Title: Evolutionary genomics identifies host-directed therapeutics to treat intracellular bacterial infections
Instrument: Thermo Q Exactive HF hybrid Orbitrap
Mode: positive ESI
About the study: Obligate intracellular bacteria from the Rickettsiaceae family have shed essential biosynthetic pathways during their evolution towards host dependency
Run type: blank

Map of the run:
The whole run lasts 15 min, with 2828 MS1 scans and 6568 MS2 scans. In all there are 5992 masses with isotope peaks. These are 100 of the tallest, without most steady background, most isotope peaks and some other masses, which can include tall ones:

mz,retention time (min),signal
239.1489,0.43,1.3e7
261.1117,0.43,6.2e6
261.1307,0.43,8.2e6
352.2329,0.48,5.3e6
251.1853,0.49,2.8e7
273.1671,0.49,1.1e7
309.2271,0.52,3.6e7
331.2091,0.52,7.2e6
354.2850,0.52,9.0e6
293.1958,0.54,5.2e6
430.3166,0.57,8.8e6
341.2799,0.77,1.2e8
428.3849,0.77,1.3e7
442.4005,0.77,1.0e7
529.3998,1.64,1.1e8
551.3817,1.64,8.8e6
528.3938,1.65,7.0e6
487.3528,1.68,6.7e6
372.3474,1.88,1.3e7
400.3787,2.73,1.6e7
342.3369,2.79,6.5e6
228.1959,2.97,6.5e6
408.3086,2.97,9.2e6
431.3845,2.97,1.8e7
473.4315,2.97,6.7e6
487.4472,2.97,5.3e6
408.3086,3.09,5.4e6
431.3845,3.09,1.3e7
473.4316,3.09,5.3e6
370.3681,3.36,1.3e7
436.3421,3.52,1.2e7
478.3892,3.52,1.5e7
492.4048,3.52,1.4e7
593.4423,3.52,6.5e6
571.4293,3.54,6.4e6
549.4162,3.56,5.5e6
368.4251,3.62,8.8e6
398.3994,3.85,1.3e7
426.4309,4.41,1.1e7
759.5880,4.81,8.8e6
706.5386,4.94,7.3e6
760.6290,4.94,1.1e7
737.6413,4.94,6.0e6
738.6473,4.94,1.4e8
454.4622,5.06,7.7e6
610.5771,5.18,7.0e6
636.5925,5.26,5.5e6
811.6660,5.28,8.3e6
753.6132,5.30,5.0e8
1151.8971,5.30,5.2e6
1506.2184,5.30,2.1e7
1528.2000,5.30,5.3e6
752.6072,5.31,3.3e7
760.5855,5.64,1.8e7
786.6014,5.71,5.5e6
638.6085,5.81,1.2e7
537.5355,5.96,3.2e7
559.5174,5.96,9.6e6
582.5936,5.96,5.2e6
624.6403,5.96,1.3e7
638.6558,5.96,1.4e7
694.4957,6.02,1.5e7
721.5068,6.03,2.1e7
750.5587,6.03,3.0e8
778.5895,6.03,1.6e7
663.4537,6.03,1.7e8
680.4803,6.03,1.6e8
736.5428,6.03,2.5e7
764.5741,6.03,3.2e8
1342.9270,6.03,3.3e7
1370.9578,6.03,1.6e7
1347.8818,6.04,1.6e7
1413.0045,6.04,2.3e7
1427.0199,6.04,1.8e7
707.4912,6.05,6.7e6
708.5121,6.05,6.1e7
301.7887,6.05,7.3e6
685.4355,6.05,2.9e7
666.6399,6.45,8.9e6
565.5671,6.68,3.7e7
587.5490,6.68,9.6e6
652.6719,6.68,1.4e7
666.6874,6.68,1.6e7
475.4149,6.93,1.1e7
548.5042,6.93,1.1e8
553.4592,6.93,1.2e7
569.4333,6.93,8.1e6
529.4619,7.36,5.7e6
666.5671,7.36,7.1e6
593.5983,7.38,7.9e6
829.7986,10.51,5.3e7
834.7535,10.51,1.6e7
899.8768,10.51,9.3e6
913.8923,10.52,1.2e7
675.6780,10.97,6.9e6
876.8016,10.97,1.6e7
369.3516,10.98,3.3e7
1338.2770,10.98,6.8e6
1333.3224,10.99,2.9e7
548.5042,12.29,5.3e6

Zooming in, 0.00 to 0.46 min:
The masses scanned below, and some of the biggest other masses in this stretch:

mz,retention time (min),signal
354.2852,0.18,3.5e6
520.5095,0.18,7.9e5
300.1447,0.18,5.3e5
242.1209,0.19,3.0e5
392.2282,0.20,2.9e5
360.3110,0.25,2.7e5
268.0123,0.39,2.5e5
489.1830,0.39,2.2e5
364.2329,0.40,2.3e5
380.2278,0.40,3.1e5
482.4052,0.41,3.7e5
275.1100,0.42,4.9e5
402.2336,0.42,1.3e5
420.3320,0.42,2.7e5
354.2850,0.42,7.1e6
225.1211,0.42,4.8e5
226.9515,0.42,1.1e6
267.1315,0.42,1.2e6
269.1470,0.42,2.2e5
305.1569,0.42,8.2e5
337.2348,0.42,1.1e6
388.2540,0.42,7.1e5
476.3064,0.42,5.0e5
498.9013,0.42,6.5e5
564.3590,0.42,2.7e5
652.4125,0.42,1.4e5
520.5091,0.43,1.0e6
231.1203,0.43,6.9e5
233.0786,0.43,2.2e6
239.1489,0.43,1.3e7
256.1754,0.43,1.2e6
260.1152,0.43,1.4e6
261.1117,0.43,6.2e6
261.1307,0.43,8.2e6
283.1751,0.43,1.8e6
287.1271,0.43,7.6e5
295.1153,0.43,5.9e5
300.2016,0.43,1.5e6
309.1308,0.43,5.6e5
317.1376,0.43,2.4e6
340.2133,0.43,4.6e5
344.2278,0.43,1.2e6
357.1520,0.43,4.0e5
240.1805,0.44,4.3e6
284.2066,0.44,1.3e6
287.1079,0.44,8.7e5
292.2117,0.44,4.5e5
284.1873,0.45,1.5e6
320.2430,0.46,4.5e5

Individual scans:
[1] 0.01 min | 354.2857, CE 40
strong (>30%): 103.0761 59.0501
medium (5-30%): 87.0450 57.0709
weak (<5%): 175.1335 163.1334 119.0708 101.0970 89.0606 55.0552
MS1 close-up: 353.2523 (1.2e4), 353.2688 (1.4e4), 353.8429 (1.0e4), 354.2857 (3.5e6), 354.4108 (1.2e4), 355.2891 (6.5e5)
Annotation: Ion C17H40NO6+, likely [M+NH4]+ of C17H36O6; structure open. Class: Organooxygen compounds.
Possible structures for C17H36O6 [M+NH4]+ (probability): CCCCOCCOCCOCOCCOCCOCCCC 0.38 | not listed 0.62
Annotated peaks: m/z 57.0709 C4H9+ | m/z 59.0501 C3H7O+ | m/z 87.0450 C4H7O2+ | m/z 103.0761 C5H11O2+

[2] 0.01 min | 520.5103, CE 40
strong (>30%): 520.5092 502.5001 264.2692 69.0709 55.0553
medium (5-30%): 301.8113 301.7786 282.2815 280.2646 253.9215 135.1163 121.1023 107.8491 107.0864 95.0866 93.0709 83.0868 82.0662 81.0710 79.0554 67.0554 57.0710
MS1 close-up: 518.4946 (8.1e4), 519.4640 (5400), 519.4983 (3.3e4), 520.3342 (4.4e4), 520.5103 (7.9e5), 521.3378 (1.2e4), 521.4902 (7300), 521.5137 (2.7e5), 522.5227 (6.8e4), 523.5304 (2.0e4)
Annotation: [M+H-H2O]+ of Cer 18:1;O2/16:0, C34H67NO3 (rule-based lipid annotation).
Annotated peaks: m/z 55.0553 C4H7+ | m/z 57.0710 C4H9+ | m/z 67.0554 C5H7+ | m/z 69.0709 C5H9+ | m/z 79.0554 C6H7+ | m/z 81.0710 C6H9+ | m/z 82.0662 C5H8N+ | m/z 83.0868 C6H11+ | m/z 93.0709 C7H9+ | m/z 95.0866 C7H11+ | m/z 107.0864 C8H11+ | m/z 121.1023 C9H13+ | m/z 280.2646 C18H34NO+ | m/z 282.2815 C18H36NO+ | m/z 502.5001 C34H64NO+ | m/z 520.5092 C34H66NO2+ (precursor)

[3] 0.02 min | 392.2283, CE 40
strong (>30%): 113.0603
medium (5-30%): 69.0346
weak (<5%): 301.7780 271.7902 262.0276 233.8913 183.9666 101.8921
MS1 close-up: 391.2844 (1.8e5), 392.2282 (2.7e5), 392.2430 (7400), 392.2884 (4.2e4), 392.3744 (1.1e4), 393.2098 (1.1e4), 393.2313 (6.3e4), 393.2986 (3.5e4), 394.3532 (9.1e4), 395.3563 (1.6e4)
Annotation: The ion is C18H34NO8+.
Possible structures for C18H30O8 [M+NH4]+ (probability): C=C(C)C(=O)OCCOCCOCCOCCOCCOC(=O)C(=C)C 0.13 | not listed 0.87
Annotated peaks: m/z 69.0346 C4H5O+ | m/z 113.0603 C6H9O2+

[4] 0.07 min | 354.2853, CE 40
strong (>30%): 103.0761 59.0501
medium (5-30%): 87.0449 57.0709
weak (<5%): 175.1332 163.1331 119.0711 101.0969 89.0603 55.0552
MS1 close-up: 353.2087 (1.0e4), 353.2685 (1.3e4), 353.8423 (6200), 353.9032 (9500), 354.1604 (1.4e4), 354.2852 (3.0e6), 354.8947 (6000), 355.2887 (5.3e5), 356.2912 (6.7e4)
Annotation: Ion C17H40NO6+, likely [M+NH4]+ of C17H36O6; structure open. Class: Organooxygen compounds.
Possible structures for C17H36O6 [M+NH4]+ (probability): CCCCOCCOCCOCOCCOCCOCCCC 0.38 | not listed 0.62
Annotated peaks: m/z 57.0709 C4H9+ | m/z 59.0501 C3H7O+ | m/z 87.0449 C4H7O2+ | m/z 103.0761 C5H11O2+ | m/z 175.1332 C9H19O3+

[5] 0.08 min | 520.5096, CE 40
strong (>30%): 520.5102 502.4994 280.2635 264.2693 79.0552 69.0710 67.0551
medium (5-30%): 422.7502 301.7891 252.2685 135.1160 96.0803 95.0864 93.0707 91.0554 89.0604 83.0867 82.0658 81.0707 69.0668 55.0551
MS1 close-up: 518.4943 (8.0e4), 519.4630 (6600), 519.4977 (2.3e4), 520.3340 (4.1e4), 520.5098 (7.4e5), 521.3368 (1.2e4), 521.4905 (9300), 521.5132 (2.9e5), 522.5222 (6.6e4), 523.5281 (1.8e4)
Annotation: Lipid: Cer 18:1;O2/16:0 (C34H67NO3, [M+H-H2O]+).
Annotated peaks: m/z 55.0551 C4H7+ | m/z 67.0551 C5H7+ | m/z 69.0710 C5H9+ | m/z 79.0552 C6H7+ | m/z 81.0707 C6H9+ | m/z 82.0658 C5H8N+ | m/z 83.0867 C6H11+ | m/z 91.0554 C7H7+ | m/z 93.0707 C7H9+ | m/z 95.0864 C7H11+ | m/z 520.5102 C34H66NO2+ (precursor)

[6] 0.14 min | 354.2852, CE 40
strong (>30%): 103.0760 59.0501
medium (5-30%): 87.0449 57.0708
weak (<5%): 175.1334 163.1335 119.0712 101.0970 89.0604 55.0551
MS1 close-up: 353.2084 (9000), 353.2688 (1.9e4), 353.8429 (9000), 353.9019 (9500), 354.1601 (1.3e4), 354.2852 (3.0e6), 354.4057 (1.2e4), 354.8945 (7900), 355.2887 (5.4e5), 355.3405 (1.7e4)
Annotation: Ion C17H40NO6+, likely [M+NH4]+ of C17H36O6; structure open. Class: Organooxygen compounds.
Possible structures for C17H36O6 [M+NH4]+ (probability): CCCCOCCOCCOCOCCOCCOCCCC 0.38 | not listed 0.62
Annotated peaks: m/z 57.0708 C4H9+ | m/z 59.0501 C3H7O+ | m/z 87.0449 C4H7O2+ | m/z 103.0760 C5H11O2+

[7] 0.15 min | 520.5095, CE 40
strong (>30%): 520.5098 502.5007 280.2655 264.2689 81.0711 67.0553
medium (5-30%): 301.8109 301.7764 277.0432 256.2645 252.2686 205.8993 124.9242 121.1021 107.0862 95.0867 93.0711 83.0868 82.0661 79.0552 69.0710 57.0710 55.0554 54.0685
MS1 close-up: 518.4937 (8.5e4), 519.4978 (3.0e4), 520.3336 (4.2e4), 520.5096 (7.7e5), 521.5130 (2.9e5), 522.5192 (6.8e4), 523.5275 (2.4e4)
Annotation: [M+H-H2O]+ of Cer 18:1;O2/16:0, C34H67NO3 (rule-based lipid annotation).
Annotated peaks: m/z 55.0554 C4H7+ | m/z 57.0710 C4H9+ | m/z 67.0553 C5H7+ | m/z 69.0710 C5H9+ | m/z 79.0552 C6H7+ | m/z 81.0711 C6H9+ | m/z 82.0661 C5H8N+ | m/z 83.0868 C6H11+ | m/z 93.0711 C7H9+ | m/z 95.0867 C7H11+ | m/z 107.0862 C8H11+ | m/z 121.1021 C9H13+ | m/z 256.2645 C16H34NO+ | m/z 280.2655 C18H34NO+ | m/z 502.5007 C34H64NO+ | m/z 520.5098 C34H66NO2+ (precursor)

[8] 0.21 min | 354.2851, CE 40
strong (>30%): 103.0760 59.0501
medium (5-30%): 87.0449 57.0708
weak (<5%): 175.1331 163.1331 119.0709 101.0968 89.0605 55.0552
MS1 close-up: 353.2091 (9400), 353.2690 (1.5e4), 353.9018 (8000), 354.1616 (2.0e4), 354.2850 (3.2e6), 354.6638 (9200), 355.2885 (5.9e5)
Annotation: Ion C17H40NO6+, likely [M+NH4]+ of C17H36O6; structure open. Class: Organooxygen compounds.
Possible structures for C17H36O6 [M+NH4]+ (probability): CCCCOCCOCCOCOCCOCCOCCCC 0.38 | not listed 0.62
Annotated peaks: m/z 57.0708 C4H9+ | m/z 59.0501 C3H7O+ | m/z 87.0449 C4H7O2+ | m/z 103.0760 C5H11O2+ | m/z 175.1331 C9H19O3+

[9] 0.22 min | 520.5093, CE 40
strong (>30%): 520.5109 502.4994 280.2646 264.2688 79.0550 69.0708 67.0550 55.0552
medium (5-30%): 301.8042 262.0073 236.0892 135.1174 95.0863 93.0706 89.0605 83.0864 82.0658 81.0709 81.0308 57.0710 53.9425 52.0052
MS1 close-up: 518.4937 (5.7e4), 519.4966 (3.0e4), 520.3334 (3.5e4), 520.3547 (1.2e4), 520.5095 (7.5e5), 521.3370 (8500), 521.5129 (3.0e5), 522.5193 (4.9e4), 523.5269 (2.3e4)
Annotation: Cer 18:1;O2/16:0, C34H67NO3, [M+H-H2O]+; ceramide by its class-specific fragments. Double-bond positions are not determined.
Annotated peaks: m/z 55.0552 C4H7+ | m/z 57.0710 C4H9+ | m/z 67.0550 C5H7+ | m/z 69.0708 C5H9+ | m/z 79.0550 C6H7+ | m/z 81.0709 C6H9+ | m/z 82.0658 C5H8N+ | m/z 83.0864 C6H11+ | m/z 93.0706 C7H9+ | m/z 95.0863 C7H11+ | m/z 135.1174 C10H15+ | m/z 280.2646 C18H34NO+ | m/z 520.5109 C34H66NO2+ (precursor)

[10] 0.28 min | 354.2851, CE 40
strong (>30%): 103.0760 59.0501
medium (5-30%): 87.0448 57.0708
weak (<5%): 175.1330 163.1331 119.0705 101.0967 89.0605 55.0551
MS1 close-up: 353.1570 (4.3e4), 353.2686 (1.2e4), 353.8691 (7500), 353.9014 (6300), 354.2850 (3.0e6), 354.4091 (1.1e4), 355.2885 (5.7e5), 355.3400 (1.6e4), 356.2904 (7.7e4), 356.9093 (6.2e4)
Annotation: Ion C17H40NO6+, likely [M+NH4]+ of C17H36O6; structure open. Class: Organooxygen compounds.
Possible structures for C17H36O6 [M+NH4]+ (probability): CCCCOCCOCCOCOCCOCCOCCCC 0.38 | not listed 0.62
Annotated peaks: m/z 57.0708 C4H9+ | m/z 59.0501 C3H7O+ | m/z 87.0448 C4H7O2+ | m/z 103.0760 C5H11O2+

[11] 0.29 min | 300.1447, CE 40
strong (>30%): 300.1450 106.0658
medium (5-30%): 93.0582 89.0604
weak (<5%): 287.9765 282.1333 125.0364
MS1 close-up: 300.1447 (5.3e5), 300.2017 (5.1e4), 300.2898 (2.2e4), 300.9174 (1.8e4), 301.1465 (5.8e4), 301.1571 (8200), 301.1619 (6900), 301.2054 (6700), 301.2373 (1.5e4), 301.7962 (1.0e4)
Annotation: Formula C14H21NO6 ([M+H]+), rings plus double bonds: 5. No structure assigned.
Annotated peaks: m/z 89.0604 C4H9O2+ | m/z 93.0582 C6H7N+• | m/z 106.0658 C7H8N+ | m/z 300.1450 C14H22NO6+ (precursor)

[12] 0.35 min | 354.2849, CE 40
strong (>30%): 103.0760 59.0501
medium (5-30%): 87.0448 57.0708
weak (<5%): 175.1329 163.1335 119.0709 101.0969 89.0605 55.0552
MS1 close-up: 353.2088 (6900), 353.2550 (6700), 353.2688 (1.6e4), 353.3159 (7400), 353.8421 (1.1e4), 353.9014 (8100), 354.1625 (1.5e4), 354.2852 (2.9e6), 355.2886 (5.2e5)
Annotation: Ion C17H40NO6+, likely [M+NH4]+ of C17H36O6; structure open.
Possible structures for C17H36O6 [M+NH4]+ (probability): CCCCOCCOCCOCOCCOCCOCCCC 0.38 | not listed 0.62
Annotated peaks: m/z 57.0708 C4H9+ | m/z 59.0501 C3H7O+ | m/z 87.0448 C4H7O2+ | m/z 103.0760 C5H11O2+ | m/z 119.0709 C5H11O3+

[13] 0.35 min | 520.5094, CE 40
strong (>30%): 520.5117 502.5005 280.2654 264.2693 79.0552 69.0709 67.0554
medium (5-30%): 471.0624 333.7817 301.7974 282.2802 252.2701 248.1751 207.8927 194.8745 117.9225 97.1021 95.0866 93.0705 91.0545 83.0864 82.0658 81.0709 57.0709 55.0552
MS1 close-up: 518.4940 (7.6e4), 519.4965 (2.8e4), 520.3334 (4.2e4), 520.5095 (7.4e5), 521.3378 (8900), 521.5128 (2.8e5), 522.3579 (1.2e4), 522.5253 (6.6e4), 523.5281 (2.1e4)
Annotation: [M+H-H2O]+ of Cer 18:1;O2/16:0, C34H67NO3 (rule-based lipid annotation).
Annotated peaks: m/z 55.0552 C4H7+ | m/z 57.0709 C4H9+ | m/z 67.0554 C5H7+ | m/z 69.0709 C5H9+ | m/z 79.0552 C6H7+ | m/z 81.0709 C6H9+ | m/z 82.0658 C5H8N+ | m/z 83.0864 C6H11+ | m/z 91.0545 C7H7+ | m/z 93.0705 C7H9+ | m/z 95.0866 C7H11+ | m/z 97.1021 C7H13+ | m/z 252.2701 C17H34N+ | m/z 280.2654 C18H34NO+ | m/z 282.2802 C18H36NO+ | m/z 502.5005 C34H64NO+ | m/z 520.5117 C34H66NO2+ (precursor)

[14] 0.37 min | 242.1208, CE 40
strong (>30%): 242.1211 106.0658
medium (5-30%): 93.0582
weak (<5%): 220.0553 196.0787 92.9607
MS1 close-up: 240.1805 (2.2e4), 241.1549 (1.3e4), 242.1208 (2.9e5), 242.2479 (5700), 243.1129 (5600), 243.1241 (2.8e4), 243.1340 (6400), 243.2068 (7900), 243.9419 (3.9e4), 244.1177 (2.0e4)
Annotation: Ion C12H20NO2S+, likely [M+H]+ of C12H19NO2S; structure open. Class: Benzene and substituted derivatives. This scan alone may not settle the call.
Annotated peaks: m/z 106.0658 C7H8N+ | m/z 242.1211 C12H20NO2S+ (precursor)

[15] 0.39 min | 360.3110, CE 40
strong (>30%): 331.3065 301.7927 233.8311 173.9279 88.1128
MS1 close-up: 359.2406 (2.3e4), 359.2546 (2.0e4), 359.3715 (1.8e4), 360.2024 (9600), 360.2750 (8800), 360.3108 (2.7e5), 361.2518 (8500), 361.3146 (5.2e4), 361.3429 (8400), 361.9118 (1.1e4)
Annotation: Ion formula probably C20H42NO4+. Much of the strong signal is not assigned to this ion.

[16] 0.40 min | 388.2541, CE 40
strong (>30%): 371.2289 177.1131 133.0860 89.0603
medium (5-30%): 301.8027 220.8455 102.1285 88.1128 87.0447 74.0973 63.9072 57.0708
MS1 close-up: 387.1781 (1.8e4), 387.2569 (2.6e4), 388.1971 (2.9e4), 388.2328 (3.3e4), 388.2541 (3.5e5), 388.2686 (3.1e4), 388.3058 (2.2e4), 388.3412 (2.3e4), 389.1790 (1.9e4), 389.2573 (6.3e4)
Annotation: The ion is C16H38NO9+. Class: Organooxygen compounds.
Annotated peaks: m/z 57.0708 C4H9+ | m/z 87.0447 C4H7O2+ | m/z 89.0603 C4H9O2+ | m/z 133.0860 C6H13O3+ | m/z 177.1131 C8H17O4+ | m/z 371.2289 C16H35O9+

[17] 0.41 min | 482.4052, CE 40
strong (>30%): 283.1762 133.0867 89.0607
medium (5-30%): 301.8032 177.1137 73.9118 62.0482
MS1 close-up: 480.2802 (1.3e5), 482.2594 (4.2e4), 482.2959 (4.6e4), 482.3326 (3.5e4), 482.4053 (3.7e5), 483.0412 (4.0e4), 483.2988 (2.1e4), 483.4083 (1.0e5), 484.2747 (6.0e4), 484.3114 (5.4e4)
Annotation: Ion C25H56NO7+, likely [M+NH4]+ of C25H52O7; structure open. Class: Organooxygen compounds.
Possible structures for C25H52O7 [M+NH4]+ (probability): CCCCCCCCCCCCCOCCOCCOCCOCCOCCOCCO 0.28 | CCCCCCCCCCCC(C)OCCOCCOCCOCCOCCOCCO (in silico) 0.06 | not listed 0.66
Annotated peaks: m/z 283.1762 C12H27O7+

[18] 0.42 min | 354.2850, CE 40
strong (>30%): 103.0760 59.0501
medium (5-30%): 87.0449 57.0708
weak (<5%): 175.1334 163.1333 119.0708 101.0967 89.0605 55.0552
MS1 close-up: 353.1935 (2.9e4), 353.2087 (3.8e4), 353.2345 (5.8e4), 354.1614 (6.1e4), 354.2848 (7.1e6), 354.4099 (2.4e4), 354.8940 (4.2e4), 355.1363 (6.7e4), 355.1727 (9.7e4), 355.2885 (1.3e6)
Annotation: Ion C17H40NO6+, likely [M+NH4]+ of C17H36O6; structure open. Class: Organooxygen compounds.
Possible structures for C17H36O6 [M+NH4]+ (probability): CCCCOCCOCCOCOCCOCCOCCCC 0.38 | not listed 0.62
Annotated peaks: m/z 57.0708 C4H9+ | m/z 59.0501 C3H7O+ | m/z 87.0449 C4H7O2+ | m/z 103.0760 C5H11O2+

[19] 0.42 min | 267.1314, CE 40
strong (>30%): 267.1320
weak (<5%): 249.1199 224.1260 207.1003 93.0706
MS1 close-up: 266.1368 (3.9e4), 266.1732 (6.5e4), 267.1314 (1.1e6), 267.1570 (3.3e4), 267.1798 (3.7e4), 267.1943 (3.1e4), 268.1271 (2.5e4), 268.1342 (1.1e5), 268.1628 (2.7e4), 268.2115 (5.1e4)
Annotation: The ion is C11H20N2NaO4+.
Annotated peaks: m/z 93.0706 C7H9+ | m/z 207.1003 C10H16NaO3+ | m/z 267.1320 C11H20N2NaO4+ (precursor)

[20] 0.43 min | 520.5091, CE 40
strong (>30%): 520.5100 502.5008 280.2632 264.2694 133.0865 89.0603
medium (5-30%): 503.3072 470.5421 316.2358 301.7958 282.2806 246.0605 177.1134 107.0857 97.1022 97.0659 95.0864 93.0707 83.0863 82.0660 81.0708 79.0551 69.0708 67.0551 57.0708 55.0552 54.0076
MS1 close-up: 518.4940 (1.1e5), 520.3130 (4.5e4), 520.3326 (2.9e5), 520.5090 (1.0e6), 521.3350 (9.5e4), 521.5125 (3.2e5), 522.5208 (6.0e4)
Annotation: Level 3: Cer 18:1;O2/16:0 | C34H67NO3 | [M+H-H2O]+.
Annotated peaks: m/z 55.0552 C4H7+ | m/z 57.0708 C4H9+ | m/z 67.0551 C5H7+ | m/z 69.0708 C5H9+ | m/z 79.0551 C6H7+ | m/z 81.0708 C6H9+ | m/z 82.0660 C5H8N+ | m/z 83.0863 C6H11+ | m/z 93.0707 C7H9+ | m/z 95.0864 C7H11+ | m/z 97.0659 C6H9O+ | m/z 97.1022 C7H13+ | m/z 107.0857 C8H11+ | m/z 264.2694 C18H34N+ | m/z 282.2806 C18H36NO+ | m/z 502.5008 C34H64NO+ | m/z 520.5100 C34H66NO2+ (precursor)

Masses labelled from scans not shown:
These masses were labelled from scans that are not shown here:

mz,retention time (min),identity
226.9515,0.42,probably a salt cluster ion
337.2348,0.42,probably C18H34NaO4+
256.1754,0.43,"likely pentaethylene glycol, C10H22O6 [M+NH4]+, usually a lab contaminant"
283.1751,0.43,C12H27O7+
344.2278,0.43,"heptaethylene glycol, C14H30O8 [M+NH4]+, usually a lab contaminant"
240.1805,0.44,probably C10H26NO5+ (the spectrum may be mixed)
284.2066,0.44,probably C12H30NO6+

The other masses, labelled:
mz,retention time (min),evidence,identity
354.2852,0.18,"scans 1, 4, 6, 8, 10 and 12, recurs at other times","probably C17H36O6 [M+NH4]+ (perhaps background, or a peak's tail)"
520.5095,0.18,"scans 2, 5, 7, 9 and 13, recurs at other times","Cer 18:1;O2/16:0, C34H67NO3 [M+H-H2O]+ (perhaps background, or a peak's tail)"
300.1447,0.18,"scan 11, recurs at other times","probably C14H21NO6 [M+H]+ (perhaps background, or a peak's tail)"
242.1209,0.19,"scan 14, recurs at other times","probably C12H19NO2S [M+H]+ (perhaps background, or a peak's tail)"
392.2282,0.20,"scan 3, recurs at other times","C18H34NO8+ (perhaps background, or a peak's tail)"
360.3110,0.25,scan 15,tentatively C20H42NO4+ (the spectrum may be mixed)
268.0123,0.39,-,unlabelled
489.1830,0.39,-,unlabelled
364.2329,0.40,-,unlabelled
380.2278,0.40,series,"probably an ethoxylated polymer, in a series with steps of C2H4O"
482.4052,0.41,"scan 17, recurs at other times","probably C25H52O7 [M+NH4]+ (perhaps background, or a peak's tail)"
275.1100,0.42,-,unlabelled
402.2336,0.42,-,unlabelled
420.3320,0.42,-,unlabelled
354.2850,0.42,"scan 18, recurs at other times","probably C17H36O6 [M+NH4]+ (perhaps background, or a peak's tail)"
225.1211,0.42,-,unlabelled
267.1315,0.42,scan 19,C11H20N2NaO4+
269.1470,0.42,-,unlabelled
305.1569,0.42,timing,probably [M+Na]+ of the molecule that gives 283.1751 (C12H26O7)
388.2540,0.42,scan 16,"C16H38NO9+, in a PEG-type series, so probably a contaminant"
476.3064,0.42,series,"probably an ethoxylated polymer, in a series with steps of C2H4O"
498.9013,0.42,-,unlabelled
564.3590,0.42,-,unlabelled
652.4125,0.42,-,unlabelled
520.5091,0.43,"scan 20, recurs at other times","Cer 18:1;O2/16:0, C34H67NO3 [M+H-H2O]+ (perhaps background, or a peak's tail)"
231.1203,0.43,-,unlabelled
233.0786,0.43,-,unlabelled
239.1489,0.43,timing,"probably [M+H]+ of the molecule that gives 256.1754 (likely pentaethylene glycol), usually a lab contaminant"
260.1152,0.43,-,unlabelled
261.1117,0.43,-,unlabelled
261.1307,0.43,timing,"probably [M+Na]+ of the molecule that gives 256.1754 (likely pentaethylene glycol), usually a lab contaminant"
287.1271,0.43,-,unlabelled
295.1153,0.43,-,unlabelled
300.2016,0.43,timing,probably [M+NH4]+ of the molecule that gives 283.1751 (C12H26O7)
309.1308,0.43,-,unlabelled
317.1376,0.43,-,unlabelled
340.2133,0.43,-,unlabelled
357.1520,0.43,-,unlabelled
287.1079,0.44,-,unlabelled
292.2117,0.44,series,"probably an ethoxylated polymer, in a series with steps of C2H4O"
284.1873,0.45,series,"probably an ethoxylated polymer, in a series with steps of C2H4O"
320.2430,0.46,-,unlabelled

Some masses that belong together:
- At 0.43 min, 3 masses probably come from one molecule, likely pentaethylene glycol (C10H22O6), usually a lab contaminant: 256.1754 [M+NH4]+, 239.1489 [M+H]+ and 261.1307 [M+Na]+.
- At 0.43 min, 3 masses probably come from one molecule, C12H26O7: 283.1751 [M+H]+, 305.1569 [M+Na]+ and 300.2016 [M+NH4]+.